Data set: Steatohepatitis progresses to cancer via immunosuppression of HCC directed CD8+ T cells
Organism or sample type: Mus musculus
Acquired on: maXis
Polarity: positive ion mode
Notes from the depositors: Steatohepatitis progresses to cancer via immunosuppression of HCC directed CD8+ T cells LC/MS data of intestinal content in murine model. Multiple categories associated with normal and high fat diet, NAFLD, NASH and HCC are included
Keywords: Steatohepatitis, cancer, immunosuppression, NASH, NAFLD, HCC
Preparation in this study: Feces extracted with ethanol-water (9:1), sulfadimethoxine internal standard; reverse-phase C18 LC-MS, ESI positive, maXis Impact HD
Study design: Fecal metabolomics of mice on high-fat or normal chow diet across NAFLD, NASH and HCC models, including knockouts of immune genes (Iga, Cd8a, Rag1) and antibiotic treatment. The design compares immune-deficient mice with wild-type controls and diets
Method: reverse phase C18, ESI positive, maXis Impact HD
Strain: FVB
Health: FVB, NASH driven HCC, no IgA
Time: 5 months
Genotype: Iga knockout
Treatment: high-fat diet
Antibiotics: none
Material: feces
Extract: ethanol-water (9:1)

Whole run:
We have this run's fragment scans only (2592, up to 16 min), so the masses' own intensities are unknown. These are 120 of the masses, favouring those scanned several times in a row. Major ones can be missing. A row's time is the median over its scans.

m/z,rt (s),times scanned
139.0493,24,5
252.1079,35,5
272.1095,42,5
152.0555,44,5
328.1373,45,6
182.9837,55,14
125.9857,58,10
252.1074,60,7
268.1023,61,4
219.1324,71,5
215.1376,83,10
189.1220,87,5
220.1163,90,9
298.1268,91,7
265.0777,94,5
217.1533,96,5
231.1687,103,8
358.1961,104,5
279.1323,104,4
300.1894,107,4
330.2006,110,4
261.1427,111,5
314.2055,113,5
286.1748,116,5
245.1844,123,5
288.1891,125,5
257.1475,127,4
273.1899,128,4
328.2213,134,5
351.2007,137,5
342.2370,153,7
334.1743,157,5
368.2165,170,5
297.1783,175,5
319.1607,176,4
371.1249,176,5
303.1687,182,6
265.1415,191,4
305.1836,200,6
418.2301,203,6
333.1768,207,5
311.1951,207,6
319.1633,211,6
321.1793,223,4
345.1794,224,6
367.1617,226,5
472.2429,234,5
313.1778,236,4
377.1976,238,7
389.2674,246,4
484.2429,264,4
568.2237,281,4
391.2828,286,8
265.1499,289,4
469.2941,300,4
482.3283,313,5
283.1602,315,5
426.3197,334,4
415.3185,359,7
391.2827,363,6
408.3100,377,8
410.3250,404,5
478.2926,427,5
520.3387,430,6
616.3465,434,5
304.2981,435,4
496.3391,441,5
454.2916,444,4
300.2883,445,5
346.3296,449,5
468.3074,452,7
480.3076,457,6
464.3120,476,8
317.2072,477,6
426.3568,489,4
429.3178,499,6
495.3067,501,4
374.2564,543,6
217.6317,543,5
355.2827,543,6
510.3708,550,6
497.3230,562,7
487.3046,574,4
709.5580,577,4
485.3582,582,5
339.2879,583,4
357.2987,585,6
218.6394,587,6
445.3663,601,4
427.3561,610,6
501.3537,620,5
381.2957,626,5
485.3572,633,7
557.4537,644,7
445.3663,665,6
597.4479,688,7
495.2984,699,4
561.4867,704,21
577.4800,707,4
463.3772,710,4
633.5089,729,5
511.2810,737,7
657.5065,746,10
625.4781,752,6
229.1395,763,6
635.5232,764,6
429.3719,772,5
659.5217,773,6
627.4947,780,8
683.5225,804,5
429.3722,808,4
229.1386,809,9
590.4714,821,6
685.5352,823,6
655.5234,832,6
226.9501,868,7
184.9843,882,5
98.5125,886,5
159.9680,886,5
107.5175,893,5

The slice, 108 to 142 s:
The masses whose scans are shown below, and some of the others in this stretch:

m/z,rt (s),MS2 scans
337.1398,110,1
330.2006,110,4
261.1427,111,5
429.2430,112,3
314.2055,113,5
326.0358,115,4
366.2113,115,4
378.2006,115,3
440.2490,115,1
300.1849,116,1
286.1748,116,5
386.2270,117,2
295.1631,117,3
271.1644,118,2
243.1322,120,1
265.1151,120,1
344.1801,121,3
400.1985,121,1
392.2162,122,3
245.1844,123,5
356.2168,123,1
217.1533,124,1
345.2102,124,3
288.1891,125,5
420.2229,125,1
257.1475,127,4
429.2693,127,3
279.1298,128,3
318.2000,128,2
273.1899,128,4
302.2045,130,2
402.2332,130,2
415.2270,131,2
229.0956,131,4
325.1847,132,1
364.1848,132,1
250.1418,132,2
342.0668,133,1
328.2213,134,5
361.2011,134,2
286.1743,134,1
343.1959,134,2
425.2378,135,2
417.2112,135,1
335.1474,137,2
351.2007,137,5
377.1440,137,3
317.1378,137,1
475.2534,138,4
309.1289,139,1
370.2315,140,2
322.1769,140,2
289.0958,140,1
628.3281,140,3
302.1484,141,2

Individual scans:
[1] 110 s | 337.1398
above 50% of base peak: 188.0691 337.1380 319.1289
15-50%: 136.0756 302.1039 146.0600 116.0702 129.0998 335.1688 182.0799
C16H21N2O6+; most likely C16H20N2O6 as [M+H]+. No structure assigned. This scan alone may not settle the call.
Assigned peaks:
- 116.0702 C5H10NO2+
- 136.0756 C8H10NO+
- 146.0600 C9H8NO+ (loss of C7H13NO5)
- 182.0799 C9H12NO3+ (loss of C7H9NO3)
- 188.0691 C11H10NO2+ (loss of C5H11NO4)
- 302.1039 C16H16NO5+ (loss of H2O + NH3)
- 319.1289 C16H19N2O5+ (loss of H2O)
- 337.1380 C16H21N2O6+ precursor

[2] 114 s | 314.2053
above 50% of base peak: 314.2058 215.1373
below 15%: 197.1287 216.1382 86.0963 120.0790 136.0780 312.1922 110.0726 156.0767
C15H28N3O4+; most likely C15H27N3O4 as [M+H]+. No structure assigned.
Assigned peaks:
- 86.0963 C5H12N+
- 120.0790 C8H10N+ (loss of C7H18N2O4)
- 156.0767 C6H10N3O2+ (loss of C9H18O2)
- 197.1287 C10H17N2O2+ (loss of C5H11NO2)
- 215.1373 C10H19N2O3+ (loss of C5H9NO)
- 314.2058 C15H28N3O4+ precursor

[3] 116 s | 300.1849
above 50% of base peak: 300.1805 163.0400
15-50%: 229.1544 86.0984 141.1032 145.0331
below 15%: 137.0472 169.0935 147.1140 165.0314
Small ions: 141.1032 C7H13N2O+.

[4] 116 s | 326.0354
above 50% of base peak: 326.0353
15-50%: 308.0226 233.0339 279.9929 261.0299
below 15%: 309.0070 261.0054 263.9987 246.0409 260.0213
[M+H]+ of C11H11N5O3S2, probably Urothion, CSc1c(C(O)CO)sc2nc3nc(N)[nH]c(=O)c3nc12.
Assigned peaks:
- 246.0409 C10H8N5OS+ (loss of CH4O2S)
- 260.0213 C10H6N5O2S+
- 263.9987 C9H6N5OS2+ (piece *c1sc2nc3nc(N)[nH]c(=O)c3nc2c1SC)
- 279.9929 C9H6N5O2S2+ (loss of C2H6O)
- 308.0226 C11H10N5O2S2+ (loss of H2O)
- 309.0070 C11H9N4O3S2+ (loss of NH3)
- 326.0353 C11H12N5O3S2+ precursor
Possible structures for C11H11N5O3S2 [M+H]+ (probability):
- 73% Urothion, CSc1c(C(O)CO)sc2nc3nc(N)[nH]c(=O)c3nc12
- 27% other

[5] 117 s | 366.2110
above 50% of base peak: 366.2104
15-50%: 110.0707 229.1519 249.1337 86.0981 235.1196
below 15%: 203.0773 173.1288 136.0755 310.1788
C17H28N5O4+; most likely C17H27N5O4 as [M+H]+. No structure assigned. This scan alone may not settle the call.
Assigned peaks:
- 110.0707 C5H8N3+
- 136.0755 C8H10NO+
- 173.1288 C8H17N2O2+ (loss of C9H11N3O2)
- 203.0773 C6H11N4O4+ (loss of C11H17N)
- 249.1337 C12H17N4O2+ (loss of C5H11NO2)
- 366.2104 C17H28N5O4+ precursor
Possible structures for C17H27N5O4 [M+H]+ (probability):
- 6% CCC(C)C(NC(=O)C1CCCN1C(=O)C(N)Cc1cnc[nH]1)C(=O)O
- 4% CC(C)CC(NC(=O)C1CCCN1C(=O)C(N)Cc1cnc[nH]1)C(=O)O
- 90% other

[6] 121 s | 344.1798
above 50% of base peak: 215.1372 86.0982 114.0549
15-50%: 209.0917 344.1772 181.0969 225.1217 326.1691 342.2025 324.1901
Ion formula probably C15H26N3O6+. This scan alone may not settle the call.
Assigned peaks:
- 114.0549 C5H8NO2+
- 181.0969 C9H13N2O2+ (loss of C6H13NO4)
- 209.0917 C10H13N2O3+ (loss of C5H13NO3)
- 215.1372 C10H19N2O3+ (loss of C5H7NO3)
- 225.1217 C11H17N2O3+ (loss of C4H9NO3)
- 326.1691 C15H24N3O5+ (loss of H2O)
- 344.1772 C15H26N3O6+ precursor

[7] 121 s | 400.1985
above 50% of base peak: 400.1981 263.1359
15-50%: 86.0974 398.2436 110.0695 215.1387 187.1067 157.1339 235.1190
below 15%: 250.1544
Ion formula probably C20H26N5O4+.
Assigned peaks:
- 86.0974 C5H12N+
- 110.0695 C5H8N3+
- 157.1339 C8H17N2O+
- 187.1067 C8H15N2O3+
- 215.1387 C10H19N2O3+ (loss of C10H7N3O)
- 235.1190 C11H15N4O2+ (loss of C9H11NO2)
- 250.1544 C13H20N3O2+ (loss of C7H6N2O2)
- 263.1359 C14H19N2O3+ (loss of C6H7N3O)
- 400.1981 C20H26N5O4+ precursor
Possible structures for C20H25N5O4 [M+H]+ (probability):
- 43% NC(Cc1cnc[nH]1)C(=O)N1CCCC1C(=O)NC(Cc1ccccc1)C(=O)O
- 57% other

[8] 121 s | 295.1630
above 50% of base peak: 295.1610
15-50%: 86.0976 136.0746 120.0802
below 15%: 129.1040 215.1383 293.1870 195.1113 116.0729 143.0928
[M+H]+ of C15H22N2O4; probably H-Leu-Tyr-OH, CC(C)CC(N)C(=O)NC(Cc1ccc(O)cc1)C(=O)O or a near isomer. This scan alone may not settle the call.
Assigned peaks:
- 86.0976 C5H12N+
- 120.0802 C8H10N+ (loss of C7H13NO4)
- 136.0746 C8H10NO+ (loss of C7H13NO3)
- 195.1113 C10H15N2O2+ (loss of C5H8O2)
- 215.1383 C10H19N2O3+ (loss of C5H4O)
- 295.1610 C15H23N2O4+ precursor
Possible structures for C15H22N2O4 [M+H]+ (probability):
- 30% H-Leu-Tyr-OH, CC(C)CC(N)C(=O)NC(Cc1ccc(O)cc1)C(=O)O
- 10% Ile-Tyr, CCC(C)C(N)C(=O)NC(Cc1ccc(O)cc1)C(=O)O
- 60% other

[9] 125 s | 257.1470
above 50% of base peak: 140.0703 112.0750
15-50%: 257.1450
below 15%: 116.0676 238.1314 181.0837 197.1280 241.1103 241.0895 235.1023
The ion is C12H21N2O4+. This scan alone may not settle the call.
Assigned peaks:
- 112.0750 C6H10NO+ (loss of C6H11NO3)
- 140.0703 C7H10NO2+ (loss of C5H11NO2)
- 181.0837 C10H13O3+ (loss of C2H8N2O)
- 197.1280 C10H17N2O2+ (loss of C2H4O2)

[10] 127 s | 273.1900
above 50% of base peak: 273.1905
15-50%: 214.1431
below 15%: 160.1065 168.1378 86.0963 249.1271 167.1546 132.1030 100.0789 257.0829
C12H25N4O3+; most likely C12H24N4O3 as [M+H]+. No structure assigned. This scan alone may not settle the call.
Assigned peaks:
- 86.0963 C5H12N+ (loss of C7H13N3O3)
- 132.1030 C6H14NO2+ (loss of C6H11N3O)
- 160.1065 C6H14N3O2+ (loss of C6H11NO)
- 167.1546 C10H19N2+ (loss of C2H6N2O3)
- 168.1378 C10H18NO+ (loss of C2H7N3O2)
- 214.1431 C11H20NO3+ (loss of CH5N3)
- 273.1905 C12H25N4O3+ precursor
Possible structures for C12H24N4O3 [M+H]+ (probability):
- 10% CCC(C)C(NC(=O)CCCCNC(=N)N)C(=O)O (in silico)
- 6% CC(C)CC(NC(=O)CCCCNC(=N)N)C(=O)O (in silico)
- 84% other

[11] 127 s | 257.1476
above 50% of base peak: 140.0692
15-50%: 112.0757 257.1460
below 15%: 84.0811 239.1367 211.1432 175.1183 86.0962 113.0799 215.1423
Ion formula probably C12H21N2O4+.
Assigned peaks:
- 84.0811 C5H10N+ (loss of C7H11NO4)
- 86.0962 C5H12N+ (loss of C7H9NO4)
- 112.0757 C6H10NO+ (loss of C6H11NO3)
- 140.0692 C7H10NO2+ (loss of C5H11NO2)
- 211.1432 C11H19N2O2+ (loss of CH2O2)
- 239.1367 C12H19N2O3+ (loss of H2O)
- 257.1460 C12H21N2O4+ precursor

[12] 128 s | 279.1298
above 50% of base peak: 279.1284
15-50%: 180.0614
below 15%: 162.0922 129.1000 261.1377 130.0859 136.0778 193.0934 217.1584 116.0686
C12H20N2NaO4+; most likely C12H20N2O4 as [M+Na]+. No structure assigned. Class: Carboxylic acids and derivatives. This ion alone may not settle the call.
Assigned peaks:
- 116.0686 C5H10NO2+ (loss of C7H10NNaO2)
- 129.1000 C6H13N2O+ (loss of C6H7NaO3)
- 130.0859 C6H12NO2+ (loss of C6H8NNaO2)
- 162.0922 C10H12NO+
- 180.0614 C7H11NNaO3+ (loss of C5H9NO)
- 193.0934 C8H14N2NaO2+ (loss of C4H6O2)
- 279.1284 C12H20N2NaO4+ precursor

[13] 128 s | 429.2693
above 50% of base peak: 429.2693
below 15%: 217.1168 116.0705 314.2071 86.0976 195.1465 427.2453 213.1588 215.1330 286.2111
C20H37N4O6+; most likely C20H36N4O6 as [M+H]+. No structure assigned.
Assigned peaks:
- 86.0976 C5H12N+
- 116.0705 C5H10NO2+
- 195.1465 C11H19N2O+
- 213.1588 C11H21N2O2+
- 217.1168 C9H17N2O4+
- 286.2111 C14H28N3O3+ (loss of C6H9NO3)
- 314.2071 C15H28N3O4+ (loss of C5H9NO2)
- 429.2693 C20H37N4O6+ precursor

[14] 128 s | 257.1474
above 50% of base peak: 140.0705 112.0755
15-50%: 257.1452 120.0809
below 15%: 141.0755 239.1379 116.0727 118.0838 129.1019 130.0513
Appears at about the same time as scan 12, and the two masses fit one molecule, C12H20N2O4, as [M+Na]+ there and [M+H]+ here. That would make the ion C12H21N2O4+.
Assigned peaks:
- 112.0755 C6H10NO+ (loss of C6H11NO3)
- 120.0809 C8H10N+ (loss of C4H11NO4)
- 129.1019 C6H13N2O+ (loss of C6H8O3)
- 140.0705 C7H10NO2+ (loss of C5H11NO2)
- 239.1379 C12H19N2O3+ (loss of H2O)

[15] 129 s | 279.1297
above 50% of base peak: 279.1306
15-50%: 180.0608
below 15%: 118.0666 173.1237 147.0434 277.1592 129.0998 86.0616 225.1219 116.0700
C12H20N2NaO4+; most likely C12H20N2O4 as [M+Na]+. No structure assigned. This ion alone may not settle the call.
Assigned peaks:
- 116.0700 C5H10NO2+ (loss of C7H10NNaO2)
- 147.0434 C9H7O2+
- 180.0608 C7H11NNaO3+ (loss of C5H9NO)
- 279.1306 C12H20N2NaO4+ precursor

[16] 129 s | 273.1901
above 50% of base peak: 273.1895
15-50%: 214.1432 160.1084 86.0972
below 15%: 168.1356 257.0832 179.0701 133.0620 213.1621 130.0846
C12H25N4O3+; most likely C12H24N4O3 as [M+H]+. No structure assigned. This scan alone may not settle the call.
Assigned peaks:
- 86.0972 C5H12N+ (loss of C7H13N3O3)
- 130.0846 C6H12NO2+ (loss of C6H13N3O)
- 160.1084 C6H14N3O2+ (loss of C6H11NO)
- 214.1432 C11H20NO3+ (loss of CH5N3)
- 273.1895 C12H25N4O3+ precursor
Possible structures for C12H24N4O3 [M+H]+ (probability):
- 9% CCC(C)C(NC(=O)CCCCNC(=N)N)C(=O)O (in silico)
- 5% CC(C)CC(NC(=O)CCCCNC(=N)N)C(=O)O (in silico)
- 86% other

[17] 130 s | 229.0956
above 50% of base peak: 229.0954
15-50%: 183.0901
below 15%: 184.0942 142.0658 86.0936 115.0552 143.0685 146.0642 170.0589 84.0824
Tentatively CC1=NC(C(=O)O)Cc2c1[nH]c1ccccc21 (C13H12N2O2, [M+H]+). This scan alone may not settle the call.
Assigned peaks:
- 115.0552 C9H7+ (loss of C4H6N2O2)
- 142.0658 C10H8N+ (loss of C3H5NO2)
- 183.0901 C12H11N2+ (loss of CH2O2)
- 229.0954 C13H13N2O2+ precursor
Possible structures for C13H12N2O2 [M+H]+ (probability):
- 65% CC1=NC(C(=O)O)Cc2c1[nH]c1ccccc21
- 35% other

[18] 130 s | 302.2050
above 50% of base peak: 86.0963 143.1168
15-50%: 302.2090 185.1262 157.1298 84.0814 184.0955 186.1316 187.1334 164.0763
C14H28N3O4+; most likely C14H27N3O4 as [M+H]+. No structure assigned. This scan alone may not settle the call.
Assigned peaks:
- 84.0814 C5H10N+
- 86.0963 C5H12N+
- 143.1168 C7H15N2O+ (loss of C7H13NO3)
- 184.0955 C9H14NO3+ (loss of C5H14N2O)
- 185.1262 C9H17N2O2+ (loss of C5H11NO2)
- 187.1334 C10H19O3+ (loss of C4H9N3O)
- 302.2090 C14H28N3O4+ precursor
Possible structures for C14H27N3O4 [M+H]+ (probability):
- 15% Ala-Leu-Val, CC(C)CC(NC(=O)C(C)N)C(=O)NC(C(=O)O)C(C)C
- 8% Ala-Ile-Val, CCC(C)C(NC(=O)C(C)N)C(=O)NC(C(=O)O)C(C)C
- 3% Ala-Val-Leu, CC(C)CC(NC(=O)C(NC(=O)C(C)N)C(C)C)C(=O)O
- 74% other

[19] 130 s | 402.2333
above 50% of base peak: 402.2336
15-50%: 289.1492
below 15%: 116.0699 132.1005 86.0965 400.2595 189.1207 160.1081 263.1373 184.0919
Small ions: 116.0699 C5H10NO2+, 86.0965 C5H12N+. Possible markers: 86.0965 (leucine or isoleucine immonium).

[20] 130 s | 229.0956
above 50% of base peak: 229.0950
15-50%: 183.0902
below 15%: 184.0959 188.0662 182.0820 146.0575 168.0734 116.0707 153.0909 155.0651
Tentatively CC1=NC(C(=O)O)Cc2c1[nH]c1ccccc21 (C13H12N2O2, [M+H]+). This scan alone may not settle the call.
Assigned peaks:
- 183.0902 C12H11N2+ (loss of CH2O2)
- 229.0950 C13H13N2O2+ precursor
Possible structures for C13H12N2O2 [M+H]+ (probability):
- 67% CC1=NC(C(=O)O)Cc2c1[nH]c1ccccc21
- 33% other

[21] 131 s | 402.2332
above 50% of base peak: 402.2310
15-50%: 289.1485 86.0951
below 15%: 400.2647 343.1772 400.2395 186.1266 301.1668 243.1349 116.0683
Small ions: 116.0683 C5H10NO2+, 86.0951 C5H12N+. Possible markers: 86.0951 (leucine or isoleucine immonium).

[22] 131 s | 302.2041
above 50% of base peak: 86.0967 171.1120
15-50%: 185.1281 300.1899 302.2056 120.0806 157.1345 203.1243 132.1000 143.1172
C14H28N3O4+; most likely C14H27N3O4 as [M+H]+. No structure assigned. This scan alone may not settle the call.
Assigned peaks:
- 86.0967 C5H12N+
- 120.0806 C8H10N+
- 132.1000 C6H14NO2+ (loss of C8H14N2O2)
- 143.1172 C7H15N2O+ (loss of C7H13NO3)
- 157.1345 C8H17N2O+ (loss of C6H11NO3)
- 171.1120 C8H15N2O2+ (loss of C6H13NO2)
- 185.1281 C9H17N2O2+ (loss of C5H11NO2)
- 302.2056 C14H28N3O4+ precursor
Possible structures for C14H27N3O4 [M+H]+ (probability):
- 13% Ala-Leu-Val, CC(C)CC(NC(=O)C(C)N)C(=O)NC(C(=O)O)C(C)C
- 7% Ala-Ile-Val, CCC(C)C(NC(=O)C(C)N)C(=O)NC(C(=O)O)C(C)C
- 80% other

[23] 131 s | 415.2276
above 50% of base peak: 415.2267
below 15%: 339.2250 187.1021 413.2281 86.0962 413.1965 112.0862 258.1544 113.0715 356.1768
Small ions: 113.0715 C5H9N2O+, 86.0962 C5H12N+. Possible markers: 86.0962 (leucine or isoleucine immonium).

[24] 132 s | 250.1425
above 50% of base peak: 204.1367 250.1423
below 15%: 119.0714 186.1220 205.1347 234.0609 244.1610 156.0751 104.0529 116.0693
Ion formula probably C12H21NNaO3+. This ion alone may not settle the call.
Assigned peaks:
- 116.0693 C5H10NO2+ (loss of C7H11NaO)
- 119.0714 C5H11O3+ (loss of C7H10NNa)
- 204.1367 C11H19NNaO+ (loss of CH2O2)
- 250.1423 C12H21NNaO3+ precursor

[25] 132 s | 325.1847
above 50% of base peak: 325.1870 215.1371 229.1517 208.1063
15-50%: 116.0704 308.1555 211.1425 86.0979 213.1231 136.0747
Precursor loses NH3 to 308.1555. Small ions: 116.0704 C5H10NO2+. Tentative formulas, best first: C15H25N4O4+ 0.31.

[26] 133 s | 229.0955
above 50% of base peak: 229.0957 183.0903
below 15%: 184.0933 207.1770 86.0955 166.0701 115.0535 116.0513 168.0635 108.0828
Tentatively CC1=NC(C(=O)O)Cc2c1[nH]c1ccccc21 (C13H12N2O2, [M+H]+). This scan alone may not settle the call.
Assigned peaks:
- 183.0903 C12H11N2+ (loss of CH2O2)
- 229.0957 C13H13N2O2+ precursor
Possible structures for C13H12N2O2 [M+H]+ (probability):
- 67% CC1=NC(C(=O)O)Cc2c1[nH]c1ccccc21
- 33% other

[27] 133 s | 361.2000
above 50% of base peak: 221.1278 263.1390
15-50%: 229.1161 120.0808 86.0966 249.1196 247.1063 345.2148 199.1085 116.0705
Small ions: 120.0808 C8H10N+, 116.0705 C5H10NO2+, 86.0966 C5H12N+. Possible markers: 120.0808 (phenylalanine immonium), 86.0966 (leucine or isoleucine immonium).

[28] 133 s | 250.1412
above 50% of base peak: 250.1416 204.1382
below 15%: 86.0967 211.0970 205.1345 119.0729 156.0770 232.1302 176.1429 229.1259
Ion formula probably C12H21NNaO3+. This ion alone may not settle the call.

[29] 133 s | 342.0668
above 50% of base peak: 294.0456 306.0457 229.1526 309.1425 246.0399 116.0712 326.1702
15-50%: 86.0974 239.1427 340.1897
Precursor loses 2 H2O to 306.0457. Small ions: 116.0712 C5H10NO2+, 86.0974 C5H12N+. Possible markers: 86.0974 (leucine or isoleucine immonium).

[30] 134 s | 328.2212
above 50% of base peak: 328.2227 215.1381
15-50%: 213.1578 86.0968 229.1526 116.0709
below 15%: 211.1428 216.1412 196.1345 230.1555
[M+H]+ of C16H29N3O4; a weak lead is Ile-Pro-Val, CCC(C)C(N)C(=O)N1CCCC1C(=O)NC(C(=O)O)C(C)C or something close to it.
Assigned peaks:
- 86.0968 C5H12N+
- 116.0709 C5H10NO2+
- 211.1428 C11H19N2O2+ (loss of C5H11NO2)
- 213.1578 C11H21N2O2+ (loss of C5H9NO2)
- 215.1381 C10H19N2O3+ (loss of C6H11NO)
- 229.1526 C11H21N2O3+ (loss of C5H9NO)
- 328.2227 C16H30N3O4+ precursor
Possible structures for C16H29N3O4 [M+H]+ (probability):
- 14% Ile-Pro-Val, CCC(C)C(N)C(=O)N1CCCC1C(=O)NC(C(=O)O)C(C)C
- 6% Leu-Pro-Val, CC(C)CC(N)C(=O)N1CCCC1C(=O)NC(C(=O)O)C(C)C
- 3% Leu-Val-Pro, CC(C)CC(N)C(=O)NC(C(=O)N1CCCC1C(=O)O)C(C)C
- 77% other

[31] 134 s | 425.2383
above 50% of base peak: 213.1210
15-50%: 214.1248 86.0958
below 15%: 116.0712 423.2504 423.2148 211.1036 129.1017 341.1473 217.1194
Ion formula probably C20H33N4O6+. This scan alone may not settle the call.
Assigned peaks:
- 86.0958 C5H12N+
- 116.0712 C5H10NO2+
- 129.1017 C6H13N2O+
- 211.1036 C5H15N4O5+
- 213.1210 C10H17N2O3+
- 341.1473 C14H21N4O6+ (loss of C6H12)

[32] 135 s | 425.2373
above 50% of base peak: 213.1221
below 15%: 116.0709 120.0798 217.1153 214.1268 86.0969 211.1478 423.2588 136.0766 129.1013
Ion formula probably C20H33N4O6+. This scan alone may not settle the call.
Assigned peaks:
- 86.0969 C5H12N+
- 116.0709 C5H10NO2+
- 120.0798 C8H10N+
- 129.1013 C6H13N2O+
- 136.0766 C8H10NO+
- 211.1478 C16H19+
- 213.1221 C10H17N2O3+
- 217.1153 C9H17N2O4+

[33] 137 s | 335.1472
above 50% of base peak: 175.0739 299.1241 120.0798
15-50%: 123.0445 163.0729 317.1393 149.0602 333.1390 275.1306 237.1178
Precursor loses 2 H2O to 299.1241.

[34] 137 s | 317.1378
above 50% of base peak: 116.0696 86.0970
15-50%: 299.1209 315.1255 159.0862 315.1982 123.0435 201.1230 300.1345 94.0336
Small ions: 116.0696 C5H10NO2+, 86.0970 C5H12N+. Possible markers: 86.0970 (leucine or isoleucine immonium).

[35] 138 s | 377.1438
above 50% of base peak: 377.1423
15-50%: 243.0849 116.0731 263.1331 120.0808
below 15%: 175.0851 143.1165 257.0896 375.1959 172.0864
Tentatively Riboflavin, Cc1cc2nc3c(=O)[nH]c(=O)nc-3n(CC(O)C(O)C(O)CO)c2cc1C (C17H20N4O6, [M+H]+).
Assigned peaks:
- 120.0808 C8H10N+
- 143.1165 C7H15N2O+
- 172.0864 C10H10N3+
- 175.0851 C10H11N2O+
- 377.1423 C17H21N4O6+ precursor
Possible structures for C17H20N4O6 [M+H]+ (probability):
- 58% Riboflavin, Cc1cc2nc3c(=O)[nH]c(=O)nc-3n(CC(O)C(O)C(O)CO)c2cc1C
- 7% Cc1ccc2c(nc3c(=O)[nH]c(=O)nc-3n2CC(O)C(O)C(O)CO)c1C
- 35% other

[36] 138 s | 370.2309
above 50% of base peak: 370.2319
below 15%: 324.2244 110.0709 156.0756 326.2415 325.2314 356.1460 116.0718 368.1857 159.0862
Precursor loses CO2 to 326.2415, CH2O2 to 324.2244. Small ions: 116.0718 C5H10NO2+. Tentative formulas, best first: C18H32N3O5+ 0.11.

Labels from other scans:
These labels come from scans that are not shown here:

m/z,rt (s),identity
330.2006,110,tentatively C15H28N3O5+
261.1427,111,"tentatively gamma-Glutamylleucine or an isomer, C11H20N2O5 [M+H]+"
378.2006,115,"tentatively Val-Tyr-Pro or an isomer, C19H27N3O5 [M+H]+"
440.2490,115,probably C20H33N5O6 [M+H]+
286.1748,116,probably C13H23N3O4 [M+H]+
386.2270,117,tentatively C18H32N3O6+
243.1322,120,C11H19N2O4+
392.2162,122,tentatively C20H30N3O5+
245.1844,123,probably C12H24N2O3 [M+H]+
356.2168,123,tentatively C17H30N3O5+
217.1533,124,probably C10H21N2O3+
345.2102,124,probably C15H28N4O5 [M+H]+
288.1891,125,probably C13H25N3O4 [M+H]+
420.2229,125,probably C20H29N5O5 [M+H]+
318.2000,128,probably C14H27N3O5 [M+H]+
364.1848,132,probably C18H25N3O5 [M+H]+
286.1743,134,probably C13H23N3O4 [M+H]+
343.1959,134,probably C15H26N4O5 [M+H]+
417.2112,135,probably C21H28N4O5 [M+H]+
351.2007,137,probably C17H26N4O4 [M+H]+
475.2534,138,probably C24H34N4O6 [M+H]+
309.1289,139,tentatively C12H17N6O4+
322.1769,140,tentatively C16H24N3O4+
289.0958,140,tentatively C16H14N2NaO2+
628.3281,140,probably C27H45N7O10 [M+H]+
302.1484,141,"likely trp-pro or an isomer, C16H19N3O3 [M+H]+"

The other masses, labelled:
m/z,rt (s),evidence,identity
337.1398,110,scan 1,probably C16H20N2O6 [M+H]+
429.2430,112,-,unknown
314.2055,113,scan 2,probably C15H27N3O4 [M+H]+
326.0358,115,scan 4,"likely Urothion, C11H11N5O3S2 [M+H]+"
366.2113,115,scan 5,probably C17H27N5O4 [M+H]+
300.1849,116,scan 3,unknown
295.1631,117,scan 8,"likely H-Leu-Tyr-OH or an isomer, C15H22N2O4 [M+H]+"
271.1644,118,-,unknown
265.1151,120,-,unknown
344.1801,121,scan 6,tentatively C15H26N3O6+
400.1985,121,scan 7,tentatively C20H26N5O4+
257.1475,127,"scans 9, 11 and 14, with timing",probably [M+H]+ of the molecule that gives 279.1298 (C12H20N2O4)
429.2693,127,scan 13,probably C20H36N4O6 [M+H]+
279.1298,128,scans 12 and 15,probably C12H20N2O4 [M+Na]+
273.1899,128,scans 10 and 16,probably C12H24N4O3 [M+H]+
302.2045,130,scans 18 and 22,probably C14H27N3O4 [M+H]+
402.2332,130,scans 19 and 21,unknown
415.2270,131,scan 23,unknown
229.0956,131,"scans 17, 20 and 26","tentatively CC1=NC(C(=O)O)Cc2c1[nH]c1ccccc21, C13H12N2O2 [M+H]+"
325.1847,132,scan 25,unknown
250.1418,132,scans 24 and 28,tentatively C12H21NNaO3+
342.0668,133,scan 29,unknown
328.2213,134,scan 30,"tentatively Ile-Pro-Val or an isomer, C16H29N3O4 [M+H]+"
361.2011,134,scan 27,unknown
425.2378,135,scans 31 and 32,tentatively C20H33N4O6+
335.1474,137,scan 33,unknown
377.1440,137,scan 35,"tentatively Riboflavin, C17H20N4O6 [M+H]+"
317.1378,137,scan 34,unknown
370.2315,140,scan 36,unknown

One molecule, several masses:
- At 128 s, 2 masses probably come from one molecule, C12H20N2O4: 279.1298 [M+Na]+ and 257.1475 [M+H]+.